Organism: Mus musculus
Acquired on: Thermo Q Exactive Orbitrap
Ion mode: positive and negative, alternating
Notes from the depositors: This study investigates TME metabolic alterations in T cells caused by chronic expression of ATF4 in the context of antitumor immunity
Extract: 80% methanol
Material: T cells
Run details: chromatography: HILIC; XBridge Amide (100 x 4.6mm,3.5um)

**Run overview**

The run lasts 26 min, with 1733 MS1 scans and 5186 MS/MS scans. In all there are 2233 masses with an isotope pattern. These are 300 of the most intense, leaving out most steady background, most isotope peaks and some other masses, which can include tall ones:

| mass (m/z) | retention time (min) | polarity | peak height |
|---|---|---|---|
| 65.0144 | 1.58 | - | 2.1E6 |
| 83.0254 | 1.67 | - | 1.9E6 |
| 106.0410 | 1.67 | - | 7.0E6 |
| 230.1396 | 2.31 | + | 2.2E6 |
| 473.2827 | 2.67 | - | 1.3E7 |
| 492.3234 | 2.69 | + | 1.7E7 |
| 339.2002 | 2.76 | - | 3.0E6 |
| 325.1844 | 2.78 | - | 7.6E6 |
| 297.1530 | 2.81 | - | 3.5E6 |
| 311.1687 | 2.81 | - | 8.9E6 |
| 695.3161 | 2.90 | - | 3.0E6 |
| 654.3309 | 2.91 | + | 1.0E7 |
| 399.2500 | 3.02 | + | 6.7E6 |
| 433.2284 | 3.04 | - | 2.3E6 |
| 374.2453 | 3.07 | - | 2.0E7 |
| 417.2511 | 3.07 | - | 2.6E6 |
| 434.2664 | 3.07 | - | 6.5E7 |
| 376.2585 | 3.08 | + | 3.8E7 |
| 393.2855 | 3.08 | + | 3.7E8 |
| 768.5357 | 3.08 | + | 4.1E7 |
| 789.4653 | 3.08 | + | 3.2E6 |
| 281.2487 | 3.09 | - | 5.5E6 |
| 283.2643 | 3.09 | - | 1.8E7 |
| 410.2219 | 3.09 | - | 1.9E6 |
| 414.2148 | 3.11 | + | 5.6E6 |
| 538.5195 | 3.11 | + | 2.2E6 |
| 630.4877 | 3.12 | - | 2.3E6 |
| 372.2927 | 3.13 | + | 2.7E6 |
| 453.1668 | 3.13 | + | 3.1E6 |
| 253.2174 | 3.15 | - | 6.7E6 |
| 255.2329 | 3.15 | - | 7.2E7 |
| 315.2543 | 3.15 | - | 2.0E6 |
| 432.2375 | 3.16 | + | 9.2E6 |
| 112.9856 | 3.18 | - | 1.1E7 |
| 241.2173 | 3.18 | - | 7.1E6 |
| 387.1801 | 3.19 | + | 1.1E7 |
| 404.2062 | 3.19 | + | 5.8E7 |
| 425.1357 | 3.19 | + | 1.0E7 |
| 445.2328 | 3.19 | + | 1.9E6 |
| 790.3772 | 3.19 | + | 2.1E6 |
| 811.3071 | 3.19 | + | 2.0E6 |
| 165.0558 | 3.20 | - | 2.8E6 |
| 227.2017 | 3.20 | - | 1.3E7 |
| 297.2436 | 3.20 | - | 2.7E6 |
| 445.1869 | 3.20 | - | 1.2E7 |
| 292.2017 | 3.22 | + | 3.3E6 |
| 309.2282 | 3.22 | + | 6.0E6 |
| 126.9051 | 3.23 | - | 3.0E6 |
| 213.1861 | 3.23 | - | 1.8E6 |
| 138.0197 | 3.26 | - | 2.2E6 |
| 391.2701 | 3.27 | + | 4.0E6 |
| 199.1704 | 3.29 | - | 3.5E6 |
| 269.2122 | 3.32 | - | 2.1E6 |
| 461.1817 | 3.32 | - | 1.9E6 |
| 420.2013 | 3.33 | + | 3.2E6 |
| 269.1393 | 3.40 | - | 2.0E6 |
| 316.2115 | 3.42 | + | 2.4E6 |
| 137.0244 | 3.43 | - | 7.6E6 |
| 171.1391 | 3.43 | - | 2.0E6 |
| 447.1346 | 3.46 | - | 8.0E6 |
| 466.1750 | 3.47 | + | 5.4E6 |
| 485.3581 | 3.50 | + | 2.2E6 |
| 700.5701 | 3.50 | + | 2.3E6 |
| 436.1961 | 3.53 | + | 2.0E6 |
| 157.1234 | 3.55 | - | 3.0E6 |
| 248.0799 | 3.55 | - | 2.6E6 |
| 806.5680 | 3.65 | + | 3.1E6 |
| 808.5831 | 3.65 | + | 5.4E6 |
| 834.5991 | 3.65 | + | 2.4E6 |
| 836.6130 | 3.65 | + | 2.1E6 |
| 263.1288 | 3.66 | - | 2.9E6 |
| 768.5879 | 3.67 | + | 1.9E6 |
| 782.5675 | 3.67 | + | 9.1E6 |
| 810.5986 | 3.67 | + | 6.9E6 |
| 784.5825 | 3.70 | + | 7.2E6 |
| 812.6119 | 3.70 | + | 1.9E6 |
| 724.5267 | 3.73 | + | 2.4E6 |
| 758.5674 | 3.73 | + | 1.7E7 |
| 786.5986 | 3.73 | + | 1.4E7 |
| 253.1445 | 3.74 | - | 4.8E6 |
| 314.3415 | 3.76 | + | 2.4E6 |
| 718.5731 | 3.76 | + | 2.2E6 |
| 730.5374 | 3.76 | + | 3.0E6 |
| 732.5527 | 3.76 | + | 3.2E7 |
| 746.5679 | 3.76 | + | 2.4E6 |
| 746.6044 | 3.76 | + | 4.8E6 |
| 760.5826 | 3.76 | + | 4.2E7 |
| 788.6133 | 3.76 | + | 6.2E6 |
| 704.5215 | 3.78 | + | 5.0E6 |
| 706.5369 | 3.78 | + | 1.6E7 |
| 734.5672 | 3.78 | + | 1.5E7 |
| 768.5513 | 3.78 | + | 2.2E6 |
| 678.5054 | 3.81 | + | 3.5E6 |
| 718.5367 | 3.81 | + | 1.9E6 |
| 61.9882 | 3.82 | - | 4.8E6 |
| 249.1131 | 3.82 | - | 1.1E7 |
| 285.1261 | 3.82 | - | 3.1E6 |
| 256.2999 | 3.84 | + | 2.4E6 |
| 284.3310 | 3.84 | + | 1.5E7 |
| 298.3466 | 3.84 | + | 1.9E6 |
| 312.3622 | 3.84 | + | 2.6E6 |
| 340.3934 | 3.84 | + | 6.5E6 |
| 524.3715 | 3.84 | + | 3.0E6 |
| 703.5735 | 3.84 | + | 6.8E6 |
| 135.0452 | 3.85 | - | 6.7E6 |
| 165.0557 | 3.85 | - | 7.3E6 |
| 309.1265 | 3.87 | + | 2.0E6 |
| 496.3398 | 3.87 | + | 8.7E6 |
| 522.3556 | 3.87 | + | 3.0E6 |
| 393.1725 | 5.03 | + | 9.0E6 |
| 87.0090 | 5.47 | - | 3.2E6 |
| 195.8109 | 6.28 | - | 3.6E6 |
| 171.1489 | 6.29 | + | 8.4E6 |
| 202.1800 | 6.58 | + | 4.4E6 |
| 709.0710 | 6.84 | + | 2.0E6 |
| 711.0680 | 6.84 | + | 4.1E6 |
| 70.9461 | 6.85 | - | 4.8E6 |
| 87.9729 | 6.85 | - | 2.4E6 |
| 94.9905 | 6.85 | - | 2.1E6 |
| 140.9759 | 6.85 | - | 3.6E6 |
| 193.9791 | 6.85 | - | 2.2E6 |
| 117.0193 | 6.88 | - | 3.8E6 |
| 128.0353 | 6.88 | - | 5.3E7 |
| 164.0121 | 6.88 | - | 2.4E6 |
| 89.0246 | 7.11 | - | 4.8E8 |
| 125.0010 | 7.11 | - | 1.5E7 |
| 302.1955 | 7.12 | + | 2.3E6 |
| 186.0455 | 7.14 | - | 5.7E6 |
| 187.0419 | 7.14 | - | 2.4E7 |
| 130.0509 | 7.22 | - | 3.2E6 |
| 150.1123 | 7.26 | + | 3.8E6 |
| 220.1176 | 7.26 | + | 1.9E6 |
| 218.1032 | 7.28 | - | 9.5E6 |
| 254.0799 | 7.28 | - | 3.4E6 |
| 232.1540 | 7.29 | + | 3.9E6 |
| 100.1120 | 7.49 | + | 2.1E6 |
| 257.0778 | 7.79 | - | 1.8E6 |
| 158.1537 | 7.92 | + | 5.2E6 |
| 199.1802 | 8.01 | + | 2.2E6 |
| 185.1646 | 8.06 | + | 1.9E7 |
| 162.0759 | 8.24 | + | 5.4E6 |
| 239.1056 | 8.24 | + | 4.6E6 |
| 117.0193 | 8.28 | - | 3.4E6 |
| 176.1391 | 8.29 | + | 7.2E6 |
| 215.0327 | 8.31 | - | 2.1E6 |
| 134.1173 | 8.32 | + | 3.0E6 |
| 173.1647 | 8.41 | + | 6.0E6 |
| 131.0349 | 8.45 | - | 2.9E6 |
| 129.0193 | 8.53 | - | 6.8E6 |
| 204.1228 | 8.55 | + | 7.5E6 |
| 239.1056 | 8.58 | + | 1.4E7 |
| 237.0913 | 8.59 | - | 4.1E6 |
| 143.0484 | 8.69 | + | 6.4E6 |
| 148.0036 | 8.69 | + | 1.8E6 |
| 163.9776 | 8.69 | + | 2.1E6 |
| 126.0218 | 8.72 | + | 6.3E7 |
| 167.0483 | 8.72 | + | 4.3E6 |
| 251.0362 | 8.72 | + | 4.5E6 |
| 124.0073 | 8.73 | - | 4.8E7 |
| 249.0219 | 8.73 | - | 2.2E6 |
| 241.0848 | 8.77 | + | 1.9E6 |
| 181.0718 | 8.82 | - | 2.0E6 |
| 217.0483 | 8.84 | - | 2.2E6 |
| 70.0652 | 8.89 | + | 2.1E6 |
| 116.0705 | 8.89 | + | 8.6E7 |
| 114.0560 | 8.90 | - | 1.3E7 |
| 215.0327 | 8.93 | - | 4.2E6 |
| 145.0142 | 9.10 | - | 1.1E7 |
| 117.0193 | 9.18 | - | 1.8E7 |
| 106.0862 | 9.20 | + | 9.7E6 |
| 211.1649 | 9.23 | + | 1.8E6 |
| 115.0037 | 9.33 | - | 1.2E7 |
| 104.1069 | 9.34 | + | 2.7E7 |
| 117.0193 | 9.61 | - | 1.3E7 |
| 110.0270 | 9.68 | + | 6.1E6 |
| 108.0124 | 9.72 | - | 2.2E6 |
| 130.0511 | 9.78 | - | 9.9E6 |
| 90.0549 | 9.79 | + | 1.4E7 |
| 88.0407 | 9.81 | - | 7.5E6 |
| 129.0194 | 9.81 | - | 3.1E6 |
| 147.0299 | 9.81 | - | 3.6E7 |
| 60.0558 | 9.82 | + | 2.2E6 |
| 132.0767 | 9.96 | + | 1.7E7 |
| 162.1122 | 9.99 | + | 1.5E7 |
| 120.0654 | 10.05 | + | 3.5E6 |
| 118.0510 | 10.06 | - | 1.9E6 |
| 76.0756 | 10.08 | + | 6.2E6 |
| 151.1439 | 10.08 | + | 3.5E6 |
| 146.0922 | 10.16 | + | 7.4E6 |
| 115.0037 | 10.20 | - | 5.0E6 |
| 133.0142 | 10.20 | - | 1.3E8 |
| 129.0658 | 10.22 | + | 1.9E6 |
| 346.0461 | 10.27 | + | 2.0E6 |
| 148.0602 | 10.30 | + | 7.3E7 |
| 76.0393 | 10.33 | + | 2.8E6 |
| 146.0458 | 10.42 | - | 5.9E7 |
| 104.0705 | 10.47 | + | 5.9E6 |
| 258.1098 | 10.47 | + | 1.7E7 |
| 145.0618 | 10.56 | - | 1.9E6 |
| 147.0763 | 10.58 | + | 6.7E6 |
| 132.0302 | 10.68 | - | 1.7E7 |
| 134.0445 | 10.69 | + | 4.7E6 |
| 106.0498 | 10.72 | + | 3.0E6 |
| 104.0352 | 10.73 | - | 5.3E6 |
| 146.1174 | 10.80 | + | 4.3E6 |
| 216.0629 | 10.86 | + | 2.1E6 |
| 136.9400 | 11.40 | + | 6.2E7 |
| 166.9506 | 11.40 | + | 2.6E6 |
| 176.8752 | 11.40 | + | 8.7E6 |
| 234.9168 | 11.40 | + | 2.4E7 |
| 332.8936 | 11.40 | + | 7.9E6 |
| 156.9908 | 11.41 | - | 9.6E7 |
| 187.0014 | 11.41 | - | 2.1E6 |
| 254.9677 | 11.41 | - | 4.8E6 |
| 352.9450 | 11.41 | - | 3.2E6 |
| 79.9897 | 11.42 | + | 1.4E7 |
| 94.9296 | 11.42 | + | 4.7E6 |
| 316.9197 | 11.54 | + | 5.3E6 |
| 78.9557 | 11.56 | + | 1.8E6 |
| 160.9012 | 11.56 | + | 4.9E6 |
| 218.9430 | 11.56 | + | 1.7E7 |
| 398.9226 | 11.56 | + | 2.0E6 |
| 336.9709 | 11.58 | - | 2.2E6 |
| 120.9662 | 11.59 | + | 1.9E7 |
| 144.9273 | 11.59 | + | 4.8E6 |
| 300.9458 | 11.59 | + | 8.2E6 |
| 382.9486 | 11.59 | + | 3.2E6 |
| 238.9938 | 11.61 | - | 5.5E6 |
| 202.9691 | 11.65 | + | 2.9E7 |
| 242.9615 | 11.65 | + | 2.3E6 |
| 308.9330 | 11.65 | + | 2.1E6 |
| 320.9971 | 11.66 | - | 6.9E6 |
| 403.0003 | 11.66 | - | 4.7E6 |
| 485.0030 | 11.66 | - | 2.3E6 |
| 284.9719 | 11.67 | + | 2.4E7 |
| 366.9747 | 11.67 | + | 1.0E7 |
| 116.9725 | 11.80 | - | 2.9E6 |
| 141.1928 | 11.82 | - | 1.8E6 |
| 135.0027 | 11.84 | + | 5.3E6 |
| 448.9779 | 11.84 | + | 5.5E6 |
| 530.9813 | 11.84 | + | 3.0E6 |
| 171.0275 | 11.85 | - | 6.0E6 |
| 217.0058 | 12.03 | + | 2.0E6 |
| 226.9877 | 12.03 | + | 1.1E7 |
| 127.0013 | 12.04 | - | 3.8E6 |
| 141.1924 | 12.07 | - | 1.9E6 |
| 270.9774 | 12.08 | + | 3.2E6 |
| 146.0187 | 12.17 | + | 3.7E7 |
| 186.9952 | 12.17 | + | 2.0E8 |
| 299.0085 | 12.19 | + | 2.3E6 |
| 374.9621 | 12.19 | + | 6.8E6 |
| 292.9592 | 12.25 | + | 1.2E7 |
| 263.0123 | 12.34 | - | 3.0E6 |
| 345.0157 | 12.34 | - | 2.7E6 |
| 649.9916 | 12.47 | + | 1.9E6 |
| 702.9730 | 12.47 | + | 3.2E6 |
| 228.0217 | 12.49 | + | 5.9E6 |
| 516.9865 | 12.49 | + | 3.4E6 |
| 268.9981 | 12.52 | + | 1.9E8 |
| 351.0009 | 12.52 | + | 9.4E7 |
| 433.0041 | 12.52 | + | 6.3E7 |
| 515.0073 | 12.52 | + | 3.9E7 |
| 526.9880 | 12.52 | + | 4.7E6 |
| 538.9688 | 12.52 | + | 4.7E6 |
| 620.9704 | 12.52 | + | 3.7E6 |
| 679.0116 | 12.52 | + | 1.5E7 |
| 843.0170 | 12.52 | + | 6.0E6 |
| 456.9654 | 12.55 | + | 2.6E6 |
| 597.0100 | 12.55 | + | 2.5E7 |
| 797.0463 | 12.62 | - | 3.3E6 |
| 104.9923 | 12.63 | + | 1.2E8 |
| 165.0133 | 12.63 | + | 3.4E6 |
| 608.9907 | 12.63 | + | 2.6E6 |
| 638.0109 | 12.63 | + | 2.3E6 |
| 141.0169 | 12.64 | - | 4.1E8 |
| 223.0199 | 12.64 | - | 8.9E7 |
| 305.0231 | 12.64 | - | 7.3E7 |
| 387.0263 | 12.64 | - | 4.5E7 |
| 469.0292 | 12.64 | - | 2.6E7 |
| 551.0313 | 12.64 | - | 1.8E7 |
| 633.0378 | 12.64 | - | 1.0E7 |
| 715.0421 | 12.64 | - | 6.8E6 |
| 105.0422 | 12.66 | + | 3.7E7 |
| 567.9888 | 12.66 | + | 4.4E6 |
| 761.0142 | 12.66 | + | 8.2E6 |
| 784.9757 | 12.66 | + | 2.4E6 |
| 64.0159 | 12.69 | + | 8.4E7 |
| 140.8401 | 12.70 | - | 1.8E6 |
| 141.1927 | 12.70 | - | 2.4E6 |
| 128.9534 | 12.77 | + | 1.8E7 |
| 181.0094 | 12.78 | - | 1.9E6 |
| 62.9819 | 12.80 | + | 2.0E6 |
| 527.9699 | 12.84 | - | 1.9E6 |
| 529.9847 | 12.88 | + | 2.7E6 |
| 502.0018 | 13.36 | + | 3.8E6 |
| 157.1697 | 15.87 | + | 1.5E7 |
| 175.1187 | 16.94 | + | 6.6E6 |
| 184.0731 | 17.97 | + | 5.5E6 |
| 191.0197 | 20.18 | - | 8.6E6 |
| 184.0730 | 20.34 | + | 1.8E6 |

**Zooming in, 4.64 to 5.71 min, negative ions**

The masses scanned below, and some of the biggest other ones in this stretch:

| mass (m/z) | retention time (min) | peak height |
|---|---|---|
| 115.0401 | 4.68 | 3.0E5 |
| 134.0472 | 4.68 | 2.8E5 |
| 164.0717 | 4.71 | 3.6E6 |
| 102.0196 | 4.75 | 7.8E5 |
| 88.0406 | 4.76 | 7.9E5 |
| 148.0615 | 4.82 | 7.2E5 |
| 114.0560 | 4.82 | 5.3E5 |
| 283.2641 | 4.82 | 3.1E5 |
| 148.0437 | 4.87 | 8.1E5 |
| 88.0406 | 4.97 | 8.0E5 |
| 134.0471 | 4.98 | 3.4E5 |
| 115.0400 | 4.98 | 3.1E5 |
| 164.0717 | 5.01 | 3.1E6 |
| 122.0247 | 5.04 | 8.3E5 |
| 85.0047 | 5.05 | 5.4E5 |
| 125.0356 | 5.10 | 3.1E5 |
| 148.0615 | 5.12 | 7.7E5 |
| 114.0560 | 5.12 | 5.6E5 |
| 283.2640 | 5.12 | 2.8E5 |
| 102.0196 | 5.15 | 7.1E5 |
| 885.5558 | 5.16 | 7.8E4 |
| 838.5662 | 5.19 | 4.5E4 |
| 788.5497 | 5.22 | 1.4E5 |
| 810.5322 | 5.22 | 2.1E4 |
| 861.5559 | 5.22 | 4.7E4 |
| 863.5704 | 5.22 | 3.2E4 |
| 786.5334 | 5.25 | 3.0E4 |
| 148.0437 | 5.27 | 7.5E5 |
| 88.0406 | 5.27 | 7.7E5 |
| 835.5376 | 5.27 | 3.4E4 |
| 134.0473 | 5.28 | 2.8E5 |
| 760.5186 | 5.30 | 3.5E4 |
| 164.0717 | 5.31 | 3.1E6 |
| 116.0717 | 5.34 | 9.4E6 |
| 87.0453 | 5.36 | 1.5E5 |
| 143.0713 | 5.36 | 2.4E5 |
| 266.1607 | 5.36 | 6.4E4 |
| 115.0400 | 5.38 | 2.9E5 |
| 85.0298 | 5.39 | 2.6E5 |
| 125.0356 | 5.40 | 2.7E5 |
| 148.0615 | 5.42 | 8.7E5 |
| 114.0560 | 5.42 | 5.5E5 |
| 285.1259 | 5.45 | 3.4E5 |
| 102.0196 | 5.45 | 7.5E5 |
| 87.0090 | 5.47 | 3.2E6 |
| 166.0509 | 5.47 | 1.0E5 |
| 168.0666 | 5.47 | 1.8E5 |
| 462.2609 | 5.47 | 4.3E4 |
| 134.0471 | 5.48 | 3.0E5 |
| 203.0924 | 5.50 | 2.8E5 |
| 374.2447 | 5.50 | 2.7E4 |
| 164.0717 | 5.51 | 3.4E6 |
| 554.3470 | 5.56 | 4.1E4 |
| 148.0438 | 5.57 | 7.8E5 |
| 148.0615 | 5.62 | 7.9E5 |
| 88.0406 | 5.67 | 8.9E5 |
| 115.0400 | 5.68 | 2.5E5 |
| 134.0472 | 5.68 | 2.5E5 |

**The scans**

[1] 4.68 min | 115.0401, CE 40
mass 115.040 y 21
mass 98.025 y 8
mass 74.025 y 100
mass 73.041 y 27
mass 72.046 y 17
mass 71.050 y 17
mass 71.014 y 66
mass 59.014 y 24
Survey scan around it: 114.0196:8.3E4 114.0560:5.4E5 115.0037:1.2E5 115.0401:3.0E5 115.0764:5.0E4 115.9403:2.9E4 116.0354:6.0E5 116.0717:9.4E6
C5H7O3-; most likely C5H8O3 as [M-H]-. No structure assigned.

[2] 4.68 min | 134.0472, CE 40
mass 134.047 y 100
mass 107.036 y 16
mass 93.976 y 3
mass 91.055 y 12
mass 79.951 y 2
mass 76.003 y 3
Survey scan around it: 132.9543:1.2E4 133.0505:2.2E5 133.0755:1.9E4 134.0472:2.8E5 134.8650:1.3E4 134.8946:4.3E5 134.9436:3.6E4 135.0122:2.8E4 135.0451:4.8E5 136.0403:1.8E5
Ion formula C5H4N5-; adduct and structure open.

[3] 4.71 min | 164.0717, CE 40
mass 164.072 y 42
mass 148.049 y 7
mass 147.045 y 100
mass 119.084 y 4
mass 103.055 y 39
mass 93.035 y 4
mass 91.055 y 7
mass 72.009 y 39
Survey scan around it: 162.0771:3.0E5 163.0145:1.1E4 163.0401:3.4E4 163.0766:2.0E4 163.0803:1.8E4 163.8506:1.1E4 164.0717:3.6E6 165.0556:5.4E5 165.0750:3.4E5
Phenylalanine, NC(Cc1ccccc1)C(=O)O or a close isomer (C9H11NO2, [M-H]-). Confidence 0.94. Likely class: Carboxylic acids and derivatives.
Candidates for C9H11NO2 [M-H]-, with the chance of each: 48% Phenylalanine, NC(Cc1ccccc1)C(=O)O | 52% other
Assigned peaks: 164.072: C9H10NO2- precursor | 147.045: C9H7O2- (NH3 lost) | 103.055: C8H7- (CH3NO2 lost) | 93.035: C6H5O- (C3H5NO lost) | 91.055: C7H7- (C2H3NO2 lost) | 72.009: C2H2NO2- (C7H8 lost)

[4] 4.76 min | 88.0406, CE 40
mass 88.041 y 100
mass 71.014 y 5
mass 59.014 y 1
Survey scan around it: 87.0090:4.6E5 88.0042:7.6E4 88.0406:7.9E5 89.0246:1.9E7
[M-H]- of C3H7NO2; a weak lead is Alanine, CC(N)C(=O)O or something close to it. Confidence 0.53. Likely class: Carboxylic acids and derivatives.
Candidates for C3H7NO2 [M-H]-, with the chance of each: 41% Alanine, CC(N)C(=O)O | 6% beta-Alanine, NCCC(=O)O | 53% other
Assigned peaks: 88.041: C3H6NO2- precursor | 71.014: C3H3O2- (NH3 lost) | 59.014: C2H3O2- (CH3N lost)

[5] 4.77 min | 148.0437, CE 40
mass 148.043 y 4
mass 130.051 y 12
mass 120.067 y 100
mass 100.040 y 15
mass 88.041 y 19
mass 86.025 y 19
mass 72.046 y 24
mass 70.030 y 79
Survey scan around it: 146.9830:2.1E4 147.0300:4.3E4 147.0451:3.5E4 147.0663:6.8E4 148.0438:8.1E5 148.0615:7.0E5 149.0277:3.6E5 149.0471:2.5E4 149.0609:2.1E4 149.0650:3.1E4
Ion formula C5H10NO2S-; adduct and structure open. Confidence 0.94. Likely class: Carboxylic acids and derivatives.
Assigned peaks: 148.043: C5H10NO2S- precursor | 100.040: C4H6NO2- (CH4S lost) | 88.041: C3H6NO2- (C2H4S lost) | 86.025: C3H4NO2- (C2H6S lost) | 72.046: C3H6NO- (C2H4OS lost) | 70.030: C3H4NO- (C2H6OS lost)

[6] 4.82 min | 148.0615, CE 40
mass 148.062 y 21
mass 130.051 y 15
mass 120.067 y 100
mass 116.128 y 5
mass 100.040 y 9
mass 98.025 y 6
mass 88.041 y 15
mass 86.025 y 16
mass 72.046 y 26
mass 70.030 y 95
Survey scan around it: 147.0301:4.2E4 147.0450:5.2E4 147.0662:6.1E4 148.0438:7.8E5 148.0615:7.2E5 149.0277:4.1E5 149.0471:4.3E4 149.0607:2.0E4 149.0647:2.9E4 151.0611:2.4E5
Ion formula C5H10NO4-; adduct and structure open. Confidence 1.00.
Assigned peaks: 148.062: C5H10NO4- precursor | 130.051: C5H8NO3- (H2O lost) | 120.067: C4H10NO3- (CO lost) | 100.040: C4H6NO2- (CH4O2 lost) | 98.025: C4H4NO2- | 88.041: C3H6NO2- (C2H4O2 lost) | 86.025: C3H4NO2- (C2H6O2 lost) | 72.046: C3H6NO- (C2H4O3 lost) | 70.030: C3H4NO- (C2H6O3 lost)

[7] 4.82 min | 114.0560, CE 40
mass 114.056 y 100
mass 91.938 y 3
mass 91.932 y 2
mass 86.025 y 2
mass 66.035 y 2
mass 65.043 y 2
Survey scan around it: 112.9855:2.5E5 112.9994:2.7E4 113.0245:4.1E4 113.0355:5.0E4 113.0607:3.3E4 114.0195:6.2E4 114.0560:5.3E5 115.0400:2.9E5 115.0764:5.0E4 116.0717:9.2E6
C5H8NO2-; most likely C5H9NO2 as [M-H]-. No structure assigned.

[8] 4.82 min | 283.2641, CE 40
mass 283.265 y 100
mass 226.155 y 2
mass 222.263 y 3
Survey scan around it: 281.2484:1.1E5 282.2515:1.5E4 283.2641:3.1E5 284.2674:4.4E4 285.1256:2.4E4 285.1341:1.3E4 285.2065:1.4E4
Ion formula C18H35O2-; adduct and structure open. This scan alone may not settle the call.

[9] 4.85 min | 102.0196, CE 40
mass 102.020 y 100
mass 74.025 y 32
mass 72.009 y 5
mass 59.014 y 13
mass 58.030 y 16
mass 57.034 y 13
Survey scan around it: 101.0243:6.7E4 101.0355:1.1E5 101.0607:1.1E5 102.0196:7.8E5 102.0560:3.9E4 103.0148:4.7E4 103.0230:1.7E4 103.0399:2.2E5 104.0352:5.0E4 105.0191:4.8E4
Tentatively N-formylglycine, O=CNCC(=O)O (C3H5NO3, [M-H]-). Confidence 0.69. Likely class: Carboxylic acids and derivatives.
Candidates for C3H5NO3 [M-H]-, with the chance of each: 69% N-formylglycine, O=CNCC(=O)O | 31% other
Assigned peaks: 102.020: C3H4NO3- precursor | 74.025: C2H4NO2- (CO lost) | 72.009: C2H2NO2- (CH2O lost) | 59.014: C2H3O2- (HNCO lost) | 58.030: C2H4NO- (CO2 lost)

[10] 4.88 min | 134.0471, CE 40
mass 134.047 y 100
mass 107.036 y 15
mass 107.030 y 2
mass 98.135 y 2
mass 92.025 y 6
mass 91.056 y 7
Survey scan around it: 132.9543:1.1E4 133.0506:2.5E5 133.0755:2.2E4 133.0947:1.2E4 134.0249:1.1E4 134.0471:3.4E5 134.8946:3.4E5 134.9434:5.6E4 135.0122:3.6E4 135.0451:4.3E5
Ion formula C5H4N5-; adduct and structure open. Confidence 1.00.
Assigned peaks: 134.047: C5H4N5- precursor | 107.036: C4H3N4- (HCN lost) | 92.025: C4H2N3- (CH2N2 lost)

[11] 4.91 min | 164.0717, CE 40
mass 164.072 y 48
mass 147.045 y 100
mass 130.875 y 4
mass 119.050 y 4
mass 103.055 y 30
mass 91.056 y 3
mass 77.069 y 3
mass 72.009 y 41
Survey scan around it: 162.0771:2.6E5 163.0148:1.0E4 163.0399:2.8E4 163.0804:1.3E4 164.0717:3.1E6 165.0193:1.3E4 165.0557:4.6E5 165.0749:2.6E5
Phenylalanine, NC(Cc1ccccc1)C(=O)O or a close isomer (C9H11NO2, [M-H]-). Confidence 0.94. Likely class: Carboxylic acids and derivatives.
Candidates for C9H11NO2 [M-H]-, with the chance of each: 48% Phenylalanine, NC(Cc1ccccc1)C(=O)O | 52% other
Assigned peaks: 164.072: C9H10NO2- precursor | 147.045: C9H7O2- (NH3 lost) | 119.050: C8H7O- (CH3NO lost) | 103.055: C8H7- (CH3NO2 lost) | 72.009: C2H2NO2- (C7H8 lost)

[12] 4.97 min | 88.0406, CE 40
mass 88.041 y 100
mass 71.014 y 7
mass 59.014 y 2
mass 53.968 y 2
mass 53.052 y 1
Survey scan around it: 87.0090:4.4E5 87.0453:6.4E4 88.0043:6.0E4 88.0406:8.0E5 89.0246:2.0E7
C3H6NO2-; most likely C3H7NO2 as [M-H]-. No structure assigned. Confidence 0.82.
Assigned peaks: 88.041: C3H6NO2- precursor | 71.014: C3H3O2- (NH3 lost) | 59.014: C2H3O2- (CH3N lost)

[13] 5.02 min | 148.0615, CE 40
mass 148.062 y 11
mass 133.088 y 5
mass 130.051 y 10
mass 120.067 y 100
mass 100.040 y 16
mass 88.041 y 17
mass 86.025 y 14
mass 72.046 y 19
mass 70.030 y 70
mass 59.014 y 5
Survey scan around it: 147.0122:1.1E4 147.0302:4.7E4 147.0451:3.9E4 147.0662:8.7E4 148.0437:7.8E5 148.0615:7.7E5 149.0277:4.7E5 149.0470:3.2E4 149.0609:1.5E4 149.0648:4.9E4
Ion formula C5H10NO4-; adduct and structure open. Confidence 1.00.
Assigned peaks: 148.062: C5H10NO4- precursor | 130.051: C5H8NO3- (H2O lost) | 120.067: C4H10NO3- (CO lost) | 100.040: C4H6NO2- (CH4O2 lost) | 88.041: C3H6NO2- (C2H4O2 lost) | 86.025: C3H4NO2- (C2H6O2 lost) | 72.046: C3H6NO- (C2H4O3 lost) | 70.030: C3H4NO- (C2H6O3 lost) | 59.014: C2H3O2- (C3H7NO2 lost)

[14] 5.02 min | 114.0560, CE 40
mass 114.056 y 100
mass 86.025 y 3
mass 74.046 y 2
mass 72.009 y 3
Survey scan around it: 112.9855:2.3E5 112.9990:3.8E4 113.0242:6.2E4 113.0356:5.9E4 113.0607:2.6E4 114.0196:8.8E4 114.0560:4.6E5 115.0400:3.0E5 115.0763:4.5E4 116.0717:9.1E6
C5H8NO2-; most likely C5H9NO2 as [M-H]-. No structure assigned. Confidence 0.87.
Assigned peaks: 114.056: C5H8NO2- precursor | 86.025: C3H4NO2- (C2H4 lost) | 72.009: C2H2NO2- (C3H6 lost)

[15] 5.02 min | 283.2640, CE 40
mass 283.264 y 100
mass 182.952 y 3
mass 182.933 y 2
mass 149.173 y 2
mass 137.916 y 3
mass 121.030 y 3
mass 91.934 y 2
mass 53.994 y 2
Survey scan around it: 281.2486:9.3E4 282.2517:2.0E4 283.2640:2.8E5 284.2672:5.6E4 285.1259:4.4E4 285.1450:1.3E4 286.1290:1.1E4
C18H35O2-; most likely C18H36O2 as [M-H]-. No structure assigned.

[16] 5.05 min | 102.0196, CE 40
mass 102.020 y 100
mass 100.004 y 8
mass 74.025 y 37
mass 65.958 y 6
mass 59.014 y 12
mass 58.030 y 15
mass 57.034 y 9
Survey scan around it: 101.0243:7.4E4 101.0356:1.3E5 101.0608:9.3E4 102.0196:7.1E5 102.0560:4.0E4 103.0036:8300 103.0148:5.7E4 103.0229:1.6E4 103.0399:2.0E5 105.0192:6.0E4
Tentatively N-formylglycine, O=CNCC(=O)O (C3H5NO3, [M-H]-). Confidence 0.67. Likely class: Carboxylic acids and derivatives.
Candidates for C3H5NO3 [M-H]-, with the chance of each: 67% N-formylglycine, O=CNCC(=O)O | 33% other
Assigned peaks: 102.020: C3H4NO3- precursor | 74.025: C2H4NO2- (CO lost) | 59.014: C2H3O2- (HNCO lost) | 58.030: C2H4NO- (CO2 lost)

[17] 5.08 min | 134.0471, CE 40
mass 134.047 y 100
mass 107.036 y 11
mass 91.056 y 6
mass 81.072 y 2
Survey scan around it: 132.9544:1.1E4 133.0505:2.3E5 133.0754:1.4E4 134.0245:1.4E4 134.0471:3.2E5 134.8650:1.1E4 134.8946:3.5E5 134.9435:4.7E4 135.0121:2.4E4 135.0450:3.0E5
Ion formula C5H4N5-; adduct and structure open. Confidence 1.00.
Assigned peaks: 134.047: C5H4N5- precursor | 107.036: C4H3N4- (HCN lost)

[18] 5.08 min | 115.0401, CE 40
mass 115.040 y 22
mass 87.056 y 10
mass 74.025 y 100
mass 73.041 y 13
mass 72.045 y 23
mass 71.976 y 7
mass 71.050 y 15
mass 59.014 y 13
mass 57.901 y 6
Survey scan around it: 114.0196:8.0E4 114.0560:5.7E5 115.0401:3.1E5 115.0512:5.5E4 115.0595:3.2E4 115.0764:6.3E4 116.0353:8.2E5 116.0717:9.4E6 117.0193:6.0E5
C5H7O3-; most likely C5H8O3 as [M-H]-. No structure assigned. Much of the strong signal is not assigned to this ion.

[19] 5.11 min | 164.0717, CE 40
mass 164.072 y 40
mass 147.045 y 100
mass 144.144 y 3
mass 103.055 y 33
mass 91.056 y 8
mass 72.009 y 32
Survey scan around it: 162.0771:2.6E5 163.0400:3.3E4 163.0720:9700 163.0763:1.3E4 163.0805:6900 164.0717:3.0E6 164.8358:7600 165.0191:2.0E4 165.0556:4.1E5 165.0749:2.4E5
Phenylalanine, NC(Cc1ccccc1)C(=O)O or a close isomer (C9H11NO2, [M-H]-). Confidence 0.95. Likely class: Carboxylic acids and derivatives.
Candidates for C9H11NO2 [M-H]-, with the chance of each: 48% Phenylalanine, NC(Cc1ccccc1)C(=O)O | 52% other
Assigned peaks: 164.072: C9H10NO2- precursor | 147.045: C9H7O2- (NH3 lost) | 103.055: C8H7- (CH3NO2 lost) | 91.056: C7H7- (C2H3NO2 lost) | 72.009: C2H2NO2- (C7H8 lost)

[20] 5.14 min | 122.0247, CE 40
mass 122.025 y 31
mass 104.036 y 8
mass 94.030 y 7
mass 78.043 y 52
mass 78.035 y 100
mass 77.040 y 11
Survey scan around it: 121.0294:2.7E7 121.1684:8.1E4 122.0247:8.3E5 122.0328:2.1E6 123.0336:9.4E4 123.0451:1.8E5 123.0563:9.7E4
Losses from the precursor: CO2 to 78.035. By mass alone: 94.030 C5H4NO-, 78.035 C5H4N-. The spectrum may be mixed.

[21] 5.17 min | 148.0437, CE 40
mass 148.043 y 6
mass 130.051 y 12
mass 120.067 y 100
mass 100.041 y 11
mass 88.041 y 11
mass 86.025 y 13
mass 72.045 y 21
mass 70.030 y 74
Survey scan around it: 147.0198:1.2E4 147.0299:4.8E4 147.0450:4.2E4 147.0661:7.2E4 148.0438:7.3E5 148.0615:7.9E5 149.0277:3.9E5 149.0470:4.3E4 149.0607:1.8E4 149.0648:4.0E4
Ion formula C5H10NO2S-; adduct and structure open. Confidence 0.94. Likely class: Carboxylic acids and derivatives. The spectrum may be mixed.
Assigned peaks: 148.043: C5H10NO2S- precursor | 100.041: C4H6NO2- (CH4S lost) | 88.041: C3H6NO2- (C2H4S lost) | 86.025: C3H4NO2- (C2H6S lost) | 72.045: C3H6NO- (C2H4OS lost) | 70.030: C3H4NO- (C2H6OS lost)

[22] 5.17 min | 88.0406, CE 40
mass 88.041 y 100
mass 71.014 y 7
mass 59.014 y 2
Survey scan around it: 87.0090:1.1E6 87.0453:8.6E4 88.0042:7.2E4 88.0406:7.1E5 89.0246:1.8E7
[M-H]- of C3H7NO2; a weak lead is Alanine, CC(N)C(=O)O or something close to it. Confidence 0.53. Likely class: Carboxylic acids and derivatives.
Candidates for C3H7NO2 [M-H]-, with the chance of each: 41% Alanine, CC(N)C(=O)O | 6% beta-Alanine, NCCC(=O)O | 53% other
Assigned peaks: 88.041: C3H6NO2- precursor | 71.014: C3H3O2- (NH3 lost) | 59.014: C2H3O2- (CH3N lost)

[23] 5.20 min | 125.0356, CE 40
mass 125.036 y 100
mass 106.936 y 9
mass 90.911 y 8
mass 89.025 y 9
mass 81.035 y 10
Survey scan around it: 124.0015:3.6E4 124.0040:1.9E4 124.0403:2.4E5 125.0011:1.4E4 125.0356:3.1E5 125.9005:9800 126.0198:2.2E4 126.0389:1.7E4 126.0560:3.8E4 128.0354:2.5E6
C5H5N2O2-; most likely C5H6N2O2 as [M-H]-. No structure assigned.

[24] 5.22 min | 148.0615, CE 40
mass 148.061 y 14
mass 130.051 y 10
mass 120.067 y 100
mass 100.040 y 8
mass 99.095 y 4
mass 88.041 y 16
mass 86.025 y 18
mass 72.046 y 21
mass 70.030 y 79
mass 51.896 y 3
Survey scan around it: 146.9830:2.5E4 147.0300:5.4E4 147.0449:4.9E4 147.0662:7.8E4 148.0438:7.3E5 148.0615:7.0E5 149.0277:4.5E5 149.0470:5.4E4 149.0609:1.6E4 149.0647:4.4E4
Ion formula C5H10NO4-; adduct and structure open. Confidence 1.00.
Assigned peaks: 148.061: C5H10NO4- precursor | 130.051: C5H8NO3- (H2O lost) | 120.067: C4H10NO3- (CO lost) | 100.040: C4H6NO2- (CH4O2 lost) | 88.041: C3H6NO2- (C2H4O2 lost) | 86.025: C3H4NO2- (C2H6O2 lost) | 72.046: C3H6NO- (C2H4O3 lost) | 70.030: C3H4NO- (C2H6O3 lost)

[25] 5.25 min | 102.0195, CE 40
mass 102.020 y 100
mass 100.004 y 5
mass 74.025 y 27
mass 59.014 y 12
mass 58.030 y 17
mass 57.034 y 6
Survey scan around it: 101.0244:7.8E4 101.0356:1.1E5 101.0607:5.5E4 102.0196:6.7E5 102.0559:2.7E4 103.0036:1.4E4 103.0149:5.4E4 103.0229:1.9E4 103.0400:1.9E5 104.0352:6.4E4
C3H4NO3-; most likely C3H5NO3 as [M-H]-. No structure assigned. Confidence 0.98. Likely class: Carboxylic acids and derivatives.
Candidates for C3H5NO3 [M-H]-, with the chance of each: 25% N-formylglycine, O=CNCC(=O)O | 75% other
Assigned peaks: 102.020: C3H4NO3- precursor | 74.025: C2H4NO2- (CO lost) | 59.014: C2H3O2- (HNCO lost) | 58.030: C2H4NO- (CO2 lost)

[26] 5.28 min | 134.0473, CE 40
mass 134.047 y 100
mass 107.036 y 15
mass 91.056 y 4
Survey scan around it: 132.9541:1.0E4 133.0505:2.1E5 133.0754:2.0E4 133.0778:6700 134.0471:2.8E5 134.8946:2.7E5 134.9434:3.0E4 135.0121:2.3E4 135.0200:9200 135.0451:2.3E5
Ion formula C5H4N5-; adduct and structure open. Confidence 1.00.
Assigned peaks: 134.047: C5H4N5- precursor | 107.036: C4H3N4- (HCN lost)

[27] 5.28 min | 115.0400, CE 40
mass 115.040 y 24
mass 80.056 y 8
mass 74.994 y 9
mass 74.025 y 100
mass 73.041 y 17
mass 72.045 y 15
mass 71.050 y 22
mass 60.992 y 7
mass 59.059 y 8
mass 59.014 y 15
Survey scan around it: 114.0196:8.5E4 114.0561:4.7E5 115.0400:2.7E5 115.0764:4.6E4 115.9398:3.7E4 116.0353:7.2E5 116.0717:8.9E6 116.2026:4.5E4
C5H7O3-; most likely C5H8O3 as [M-H]-. No structure assigned. Much of the strong signal is not assigned to this ion.

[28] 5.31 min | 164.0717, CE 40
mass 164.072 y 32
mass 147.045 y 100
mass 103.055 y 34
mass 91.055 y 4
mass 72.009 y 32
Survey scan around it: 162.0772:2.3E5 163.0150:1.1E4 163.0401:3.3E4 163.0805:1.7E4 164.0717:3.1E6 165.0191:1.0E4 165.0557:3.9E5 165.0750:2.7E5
Phenylalanine, NC(Cc1ccccc1)C(=O)O or a close isomer (C9H11NO2, [M-H]-). Confidence 0.95. Likely class: Carboxylic acids and derivatives.
Candidates for C9H11NO2 [M-H]-, with the chance of each: 48% Phenylalanine, NC(Cc1ccccc1)C(=O)O | 52% other
Assigned peaks: 164.072: C9H10NO2- precursor | 147.045: C9H7O2- (NH3 lost) | 103.055: C8H7- (CH3NO2 lost) | 91.055: C7H7- (C2H3NO2 lost) | 72.009: C2H2NO2- (C7H8 lost)

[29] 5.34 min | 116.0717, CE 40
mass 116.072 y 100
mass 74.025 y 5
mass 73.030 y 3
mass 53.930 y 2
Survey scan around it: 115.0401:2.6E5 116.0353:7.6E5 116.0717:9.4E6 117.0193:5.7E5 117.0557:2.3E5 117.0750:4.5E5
Ion formula C5H10NO2-; adduct and structure open. Confidence 1.00.
Assigned peaks: 116.072: C5H10NO2- precursor | 74.025: C2H4NO2- (C3H6 lost) | 73.030: C3H5O2- (C2H5N lost)

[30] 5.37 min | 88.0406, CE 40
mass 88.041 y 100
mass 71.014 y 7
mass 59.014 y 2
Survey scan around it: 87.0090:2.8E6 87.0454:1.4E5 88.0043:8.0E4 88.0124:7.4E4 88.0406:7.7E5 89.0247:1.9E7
[M-H]- of C3H7NO2; a weak lead is Alanine, CC(N)C(=O)O or something close to it. Confidence 0.53. Likely class: Carboxylic acids and derivatives.
Candidates for C3H7NO2 [M-H]-, with the chance of each: 41% Alanine, CC(N)C(=O)O | 6% beta-Alanine, NCCC(=O)O | 53% other
Assigned peaks: 88.041: C3H6NO2- precursor | 71.014: C3H3O2- (NH3 lost) | 59.014: C2H3O2- (CH3N lost)

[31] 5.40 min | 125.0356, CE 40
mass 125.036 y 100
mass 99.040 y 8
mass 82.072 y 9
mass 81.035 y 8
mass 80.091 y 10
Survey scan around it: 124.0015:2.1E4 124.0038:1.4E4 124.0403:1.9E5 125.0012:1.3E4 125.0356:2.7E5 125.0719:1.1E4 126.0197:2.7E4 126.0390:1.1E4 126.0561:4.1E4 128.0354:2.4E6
Best ion formula, uncertain: C5H5N2O2-.

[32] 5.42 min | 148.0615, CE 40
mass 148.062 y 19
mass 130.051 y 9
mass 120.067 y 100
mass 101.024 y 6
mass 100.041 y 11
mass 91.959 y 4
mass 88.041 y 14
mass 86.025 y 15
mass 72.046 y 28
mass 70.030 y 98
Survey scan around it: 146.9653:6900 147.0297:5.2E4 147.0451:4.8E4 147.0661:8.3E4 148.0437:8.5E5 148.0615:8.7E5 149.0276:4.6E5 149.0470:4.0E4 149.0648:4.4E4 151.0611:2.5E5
Ion formula C5H10NO4-; adduct and structure open. Confidence 1.00.
Assigned peaks: 148.062: C5H10NO4- precursor | 130.051: C5H8NO3- (H2O lost) | 120.067: C4H10NO3- (CO lost) | 101.024: C4H5O3- (CH5NO lost) | 100.041: C4H6NO2- (CH4O2 lost) | 88.041: C3H6NO2- (C2H4O2 lost) | 86.025: C3H4NO2- (C2H6O2 lost) | 72.046: C3H6NO- (C2H4O3 lost) | 70.030: C3H4NO- (C2H6O3 lost)

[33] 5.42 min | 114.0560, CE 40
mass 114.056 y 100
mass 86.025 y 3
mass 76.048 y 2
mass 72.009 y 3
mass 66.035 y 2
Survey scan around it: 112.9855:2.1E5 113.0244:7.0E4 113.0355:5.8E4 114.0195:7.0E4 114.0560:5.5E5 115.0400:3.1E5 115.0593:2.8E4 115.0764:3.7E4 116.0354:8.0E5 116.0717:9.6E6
C5H8NO2-; most likely C5H9NO2 as [M-H]-. No structure assigned. Confidence 0.85.
Assigned peaks: 114.056: C5H8NO2- precursor | 86.025: C3H4NO2- (C2H4 lost) | 72.009: C2H2NO2- (C3H6 lost) | 66.035: C4H4N- (CH4O2 lost)

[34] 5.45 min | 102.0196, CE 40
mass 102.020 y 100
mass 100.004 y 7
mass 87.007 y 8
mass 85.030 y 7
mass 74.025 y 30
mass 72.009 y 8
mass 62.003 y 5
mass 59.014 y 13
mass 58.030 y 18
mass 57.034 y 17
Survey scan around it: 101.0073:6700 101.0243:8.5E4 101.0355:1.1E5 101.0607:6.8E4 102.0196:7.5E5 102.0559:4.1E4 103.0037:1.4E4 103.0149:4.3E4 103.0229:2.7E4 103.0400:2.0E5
Tentatively N-formylglycine, O=CNCC(=O)O (C3H5NO3, [M-H]-). Confidence 0.68. Likely class: Carboxylic acids and derivatives.
Candidates for C3H5NO3 [M-H]-, with the chance of each: 68% N-formylglycine, O=CNCC(=O)O | 32% other
Assigned peaks: 102.020: C3H4NO3- precursor | 74.025: C2H4NO2- (CO lost) | 72.009: C2H2NO2- (CH2O lost) | 59.014: C2H3O2- (HNCO lost) | 58.030: C2H4NO- (CO2 lost)

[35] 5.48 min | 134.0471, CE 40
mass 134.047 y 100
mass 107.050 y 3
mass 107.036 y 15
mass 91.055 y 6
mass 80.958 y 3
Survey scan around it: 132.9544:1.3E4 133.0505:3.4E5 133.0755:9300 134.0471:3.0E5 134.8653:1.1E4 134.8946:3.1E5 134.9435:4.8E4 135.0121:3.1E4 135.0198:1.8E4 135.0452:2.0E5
Ion formula C5H4N5-; adduct and structure open. Confidence 1.00.
Assigned peaks: 134.047: C5H4N5- precursor | 107.036: C4H3N4- (HCN lost)

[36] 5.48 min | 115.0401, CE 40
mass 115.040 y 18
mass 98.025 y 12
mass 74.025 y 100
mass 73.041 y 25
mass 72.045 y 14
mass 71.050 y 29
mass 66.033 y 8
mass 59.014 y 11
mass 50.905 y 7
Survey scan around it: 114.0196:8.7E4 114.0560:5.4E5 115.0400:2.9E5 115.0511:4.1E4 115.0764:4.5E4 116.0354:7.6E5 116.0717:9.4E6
C5H7O3-; most likely C5H8O3 as [M-H]-. No structure assigned. Much of the strong signal is not assigned to this ion.

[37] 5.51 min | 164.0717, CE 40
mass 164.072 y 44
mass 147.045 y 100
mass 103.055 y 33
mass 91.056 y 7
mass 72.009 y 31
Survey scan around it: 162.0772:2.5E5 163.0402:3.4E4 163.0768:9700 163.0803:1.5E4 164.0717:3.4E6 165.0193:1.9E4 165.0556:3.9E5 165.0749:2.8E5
Phenylalanine, NC(Cc1ccccc1)C(=O)O or a close isomer (C9H11NO2, [M-H]-). Confidence 0.95. Likely class: Carboxylic acids and derivatives.
Candidates for C9H11NO2 [M-H]-, with the chance of each: 48% Phenylalanine, NC(Cc1ccccc1)C(=O)O | 52% other
Assigned peaks: 164.072: C9H10NO2- precursor | 147.045: C9H7O2- (NH3 lost) | 103.055: C8H7- (CH3NO2 lost) | 91.056: C7H7- (C2H3NO2 lost) | 72.009: C2H2NO2- (C7H8 lost)

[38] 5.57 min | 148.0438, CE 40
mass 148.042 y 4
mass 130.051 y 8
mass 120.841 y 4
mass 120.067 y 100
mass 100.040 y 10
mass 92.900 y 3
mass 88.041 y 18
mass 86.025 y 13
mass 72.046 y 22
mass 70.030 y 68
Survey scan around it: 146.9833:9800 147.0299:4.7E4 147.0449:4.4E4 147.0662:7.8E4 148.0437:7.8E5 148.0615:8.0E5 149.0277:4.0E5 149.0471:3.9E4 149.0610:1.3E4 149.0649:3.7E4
Ion formula C5H10NO2S-; adduct and structure open. Confidence 0.94. Likely class: Carboxylic acids and derivatives. The spectrum may be mixed.
Assigned peaks: 100.040: C4H6NO2- (CH4S lost) | 88.041: C3H6NO2- (C2H4S lost) | 86.025: C3H4NO2- (C2H6S lost) | 72.046: C3H6NO- (C2H4OS lost) | 70.030: C3H4NO- (C2H6OS lost)

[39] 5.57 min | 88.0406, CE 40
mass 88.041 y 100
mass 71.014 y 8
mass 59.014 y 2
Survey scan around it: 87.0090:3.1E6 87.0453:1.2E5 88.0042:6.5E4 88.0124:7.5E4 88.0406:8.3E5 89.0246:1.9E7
[M-H]- of C3H7NO2; a weak lead is Alanine, CC(N)C(=O)O or something close to it. Confidence 0.53. Likely class: Carboxylic acids and derivatives.
Candidates for C3H7NO2 [M-H]-, with the chance of each: 41% Alanine, CC(N)C(=O)O | 6% beta-Alanine, NCCC(=O)O | 53% other
Assigned peaks: 88.041: C3H6NO2- precursor | 71.014: C3H3O2- (NH3 lost) | 59.014: C2H3O2- (CH3N lost)

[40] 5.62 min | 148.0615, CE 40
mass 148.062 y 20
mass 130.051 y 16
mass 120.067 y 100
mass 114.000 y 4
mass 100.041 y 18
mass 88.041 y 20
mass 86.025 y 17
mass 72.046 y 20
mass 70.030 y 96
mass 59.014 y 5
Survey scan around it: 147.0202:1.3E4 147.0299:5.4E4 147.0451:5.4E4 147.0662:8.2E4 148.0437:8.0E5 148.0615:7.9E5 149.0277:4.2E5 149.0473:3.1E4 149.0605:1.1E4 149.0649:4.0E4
Ion formula C5H10NO4-; adduct and structure open. Confidence 1.00.
Assigned peaks: 148.062: C5H10NO4- precursor | 130.051: C5H8NO3- (H2O lost) | 120.067: C4H10NO3- (CO lost) | 100.041: C4H6NO2- (CH4O2 lost) | 88.041: C3H6NO2- (C2H4O2 lost) | 86.025: C3H4NO2- (C2H6O2 lost) | 72.046: C3H6NO- (C2H4O3 lost) | 70.030: C3H4NO- (C2H6O3 lost) | 59.014: C2H3O2- (C3H7NO2 lost)

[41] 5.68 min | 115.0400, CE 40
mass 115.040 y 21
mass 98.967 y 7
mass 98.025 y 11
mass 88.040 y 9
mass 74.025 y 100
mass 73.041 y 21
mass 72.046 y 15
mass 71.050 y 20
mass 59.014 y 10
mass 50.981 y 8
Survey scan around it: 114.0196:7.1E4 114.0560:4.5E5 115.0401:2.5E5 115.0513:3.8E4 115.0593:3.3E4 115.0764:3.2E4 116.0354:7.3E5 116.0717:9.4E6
C5H7O3-; most likely C5H8O3 as [M-H]-. No structure assigned. Much of the strong signal is not assigned to this ion.

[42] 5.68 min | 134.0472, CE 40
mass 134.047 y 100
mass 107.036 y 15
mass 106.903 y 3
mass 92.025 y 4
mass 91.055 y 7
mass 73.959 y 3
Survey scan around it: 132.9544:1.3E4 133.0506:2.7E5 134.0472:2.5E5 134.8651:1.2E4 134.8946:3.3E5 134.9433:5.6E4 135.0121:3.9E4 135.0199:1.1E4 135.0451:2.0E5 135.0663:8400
Ion formula C5H4N5-; adduct and structure open. Confidence 1.00.
Assigned peaks: 134.047: C5H4N5- precursor | 107.036: C4H3N4- (HCN lost) | 92.025: C4H2N3- (CH2N2 lost)

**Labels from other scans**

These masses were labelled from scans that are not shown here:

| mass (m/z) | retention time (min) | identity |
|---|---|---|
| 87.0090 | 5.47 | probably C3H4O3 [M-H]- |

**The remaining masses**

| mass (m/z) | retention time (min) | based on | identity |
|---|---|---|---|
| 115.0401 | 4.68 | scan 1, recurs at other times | probably C5H8O3 [M-H]- (perhaps background, or a peak's tail) |
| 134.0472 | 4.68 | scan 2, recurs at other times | probably C5H4N5- (perhaps background, or a peak's tail) |
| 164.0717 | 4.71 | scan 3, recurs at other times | Phenylalanine or an isomer, C9H11NO2 [M-H]- (perhaps background, or a peak's tail) |
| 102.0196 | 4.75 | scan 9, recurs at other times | tentatively N-formylglycine, C3H5NO3 [M-H]- (perhaps background, or a peak's tail) |
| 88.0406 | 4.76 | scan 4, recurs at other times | tentatively Alanine or an isomer, C3H7NO2 [M-H]- (perhaps background, or a peak's tail) |
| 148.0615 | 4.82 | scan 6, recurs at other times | C5H10NO4- (perhaps background, or a peak's tail) |
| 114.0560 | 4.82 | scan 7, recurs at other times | probably C5H9NO2 [M-H]- (perhaps background, or a peak's tail) |
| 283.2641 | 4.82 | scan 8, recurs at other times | probably C18H35O2- (perhaps background, or a peak's tail) |
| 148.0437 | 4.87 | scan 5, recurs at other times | C5H10NO2S- (perhaps background, or a peak's tail) |
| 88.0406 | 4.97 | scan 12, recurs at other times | probably C3H7NO2 [M-H]- (perhaps background, or a peak's tail) |
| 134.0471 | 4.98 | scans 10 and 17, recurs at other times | C5H4N5- (perhaps background, or a peak's tail) |
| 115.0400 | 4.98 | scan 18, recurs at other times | probably C5H8O3 [M-H]- (the spectrum may be mixed) (perhaps background, or a peak's tail) |
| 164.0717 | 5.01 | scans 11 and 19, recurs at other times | Phenylalanine or an isomer, C9H11NO2 [M-H]- (perhaps background, or a peak's tail) |
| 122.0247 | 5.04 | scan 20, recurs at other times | unassigned (perhaps background, or a peak's tail) |
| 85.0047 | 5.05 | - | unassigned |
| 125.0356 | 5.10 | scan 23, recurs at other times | probably C5H6N2O2 [M-H]- (perhaps background, or a peak's tail) |
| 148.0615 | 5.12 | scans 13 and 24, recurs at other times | C5H10NO4- (perhaps background, or a peak's tail) |
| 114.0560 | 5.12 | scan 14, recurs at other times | probably C5H9NO2 [M-H]- (perhaps background, or a peak's tail) |
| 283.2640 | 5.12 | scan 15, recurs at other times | probably C18H36O2 [M-H]- (perhaps background, or a peak's tail) |
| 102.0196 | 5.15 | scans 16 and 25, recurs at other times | tentatively N-formylglycine, C3H5NO3 [M-H]- (perhaps background, or a peak's tail) |
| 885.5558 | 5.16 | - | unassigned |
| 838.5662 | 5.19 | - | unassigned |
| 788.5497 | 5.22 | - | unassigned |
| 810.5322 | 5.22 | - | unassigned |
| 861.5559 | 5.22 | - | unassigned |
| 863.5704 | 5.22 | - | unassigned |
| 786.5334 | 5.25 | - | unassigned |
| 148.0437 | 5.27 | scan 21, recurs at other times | C5H10NO2S- (the spectrum may be mixed) (perhaps background, or a peak's tail) |
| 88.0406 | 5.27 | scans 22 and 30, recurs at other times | tentatively Alanine or an isomer, C3H7NO2 [M-H]- (perhaps background, or a peak's tail) |
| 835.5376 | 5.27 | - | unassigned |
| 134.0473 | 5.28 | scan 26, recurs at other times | C5H4N5- (perhaps background, or a peak's tail) |
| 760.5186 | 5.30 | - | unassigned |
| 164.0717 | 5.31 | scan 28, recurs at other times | Phenylalanine or an isomer, C9H11NO2 [M-H]- (perhaps background, or a peak's tail) |
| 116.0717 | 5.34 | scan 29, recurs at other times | C5H10NO2- (perhaps background, or a peak's tail) |
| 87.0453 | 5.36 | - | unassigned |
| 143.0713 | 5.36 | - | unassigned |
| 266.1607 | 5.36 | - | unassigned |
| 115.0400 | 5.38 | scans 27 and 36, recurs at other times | probably C5H8O3 [M-H]- (the spectrum may be mixed) (perhaps background, or a peak's tail) |
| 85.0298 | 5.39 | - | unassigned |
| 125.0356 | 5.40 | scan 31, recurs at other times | tentatively C5H5N2O2- (perhaps background, or a peak's tail) |
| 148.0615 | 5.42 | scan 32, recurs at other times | C5H10NO4- (perhaps background, or a peak's tail) |
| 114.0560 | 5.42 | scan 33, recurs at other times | probably C5H9NO2 [M-H]- (perhaps background, or a peak's tail) |
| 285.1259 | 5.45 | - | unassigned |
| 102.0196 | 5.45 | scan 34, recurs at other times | tentatively N-formylglycine, C3H5NO3 [M-H]- (perhaps background, or a peak's tail) |
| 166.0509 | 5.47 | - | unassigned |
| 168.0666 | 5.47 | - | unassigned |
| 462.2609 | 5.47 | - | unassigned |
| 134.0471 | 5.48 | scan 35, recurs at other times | C5H4N5- (perhaps background, or a peak's tail) |
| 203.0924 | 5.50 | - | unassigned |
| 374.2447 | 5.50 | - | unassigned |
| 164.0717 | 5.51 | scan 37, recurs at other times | Phenylalanine or an isomer, C9H11NO2 [M-H]- (perhaps background, or a peak's tail) |
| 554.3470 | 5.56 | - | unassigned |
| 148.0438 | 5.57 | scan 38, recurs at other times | C5H10NO2S- (the spectrum may be mixed) (perhaps background, or a peak's tail) |
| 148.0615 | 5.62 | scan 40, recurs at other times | C5H10NO4- (perhaps background, or a peak's tail) |
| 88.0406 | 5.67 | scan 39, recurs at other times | tentatively Alanine or an isomer, C3H7NO2 [M-H]- (perhaps background, or a peak's tail) |
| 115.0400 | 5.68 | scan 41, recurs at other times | probably C5H8O3 [M-H]- (the spectrum may be mixed) (perhaps background, or a peak's tail) |
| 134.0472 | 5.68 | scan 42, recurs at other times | C5H4N5- (perhaps background, or a peak's tail) |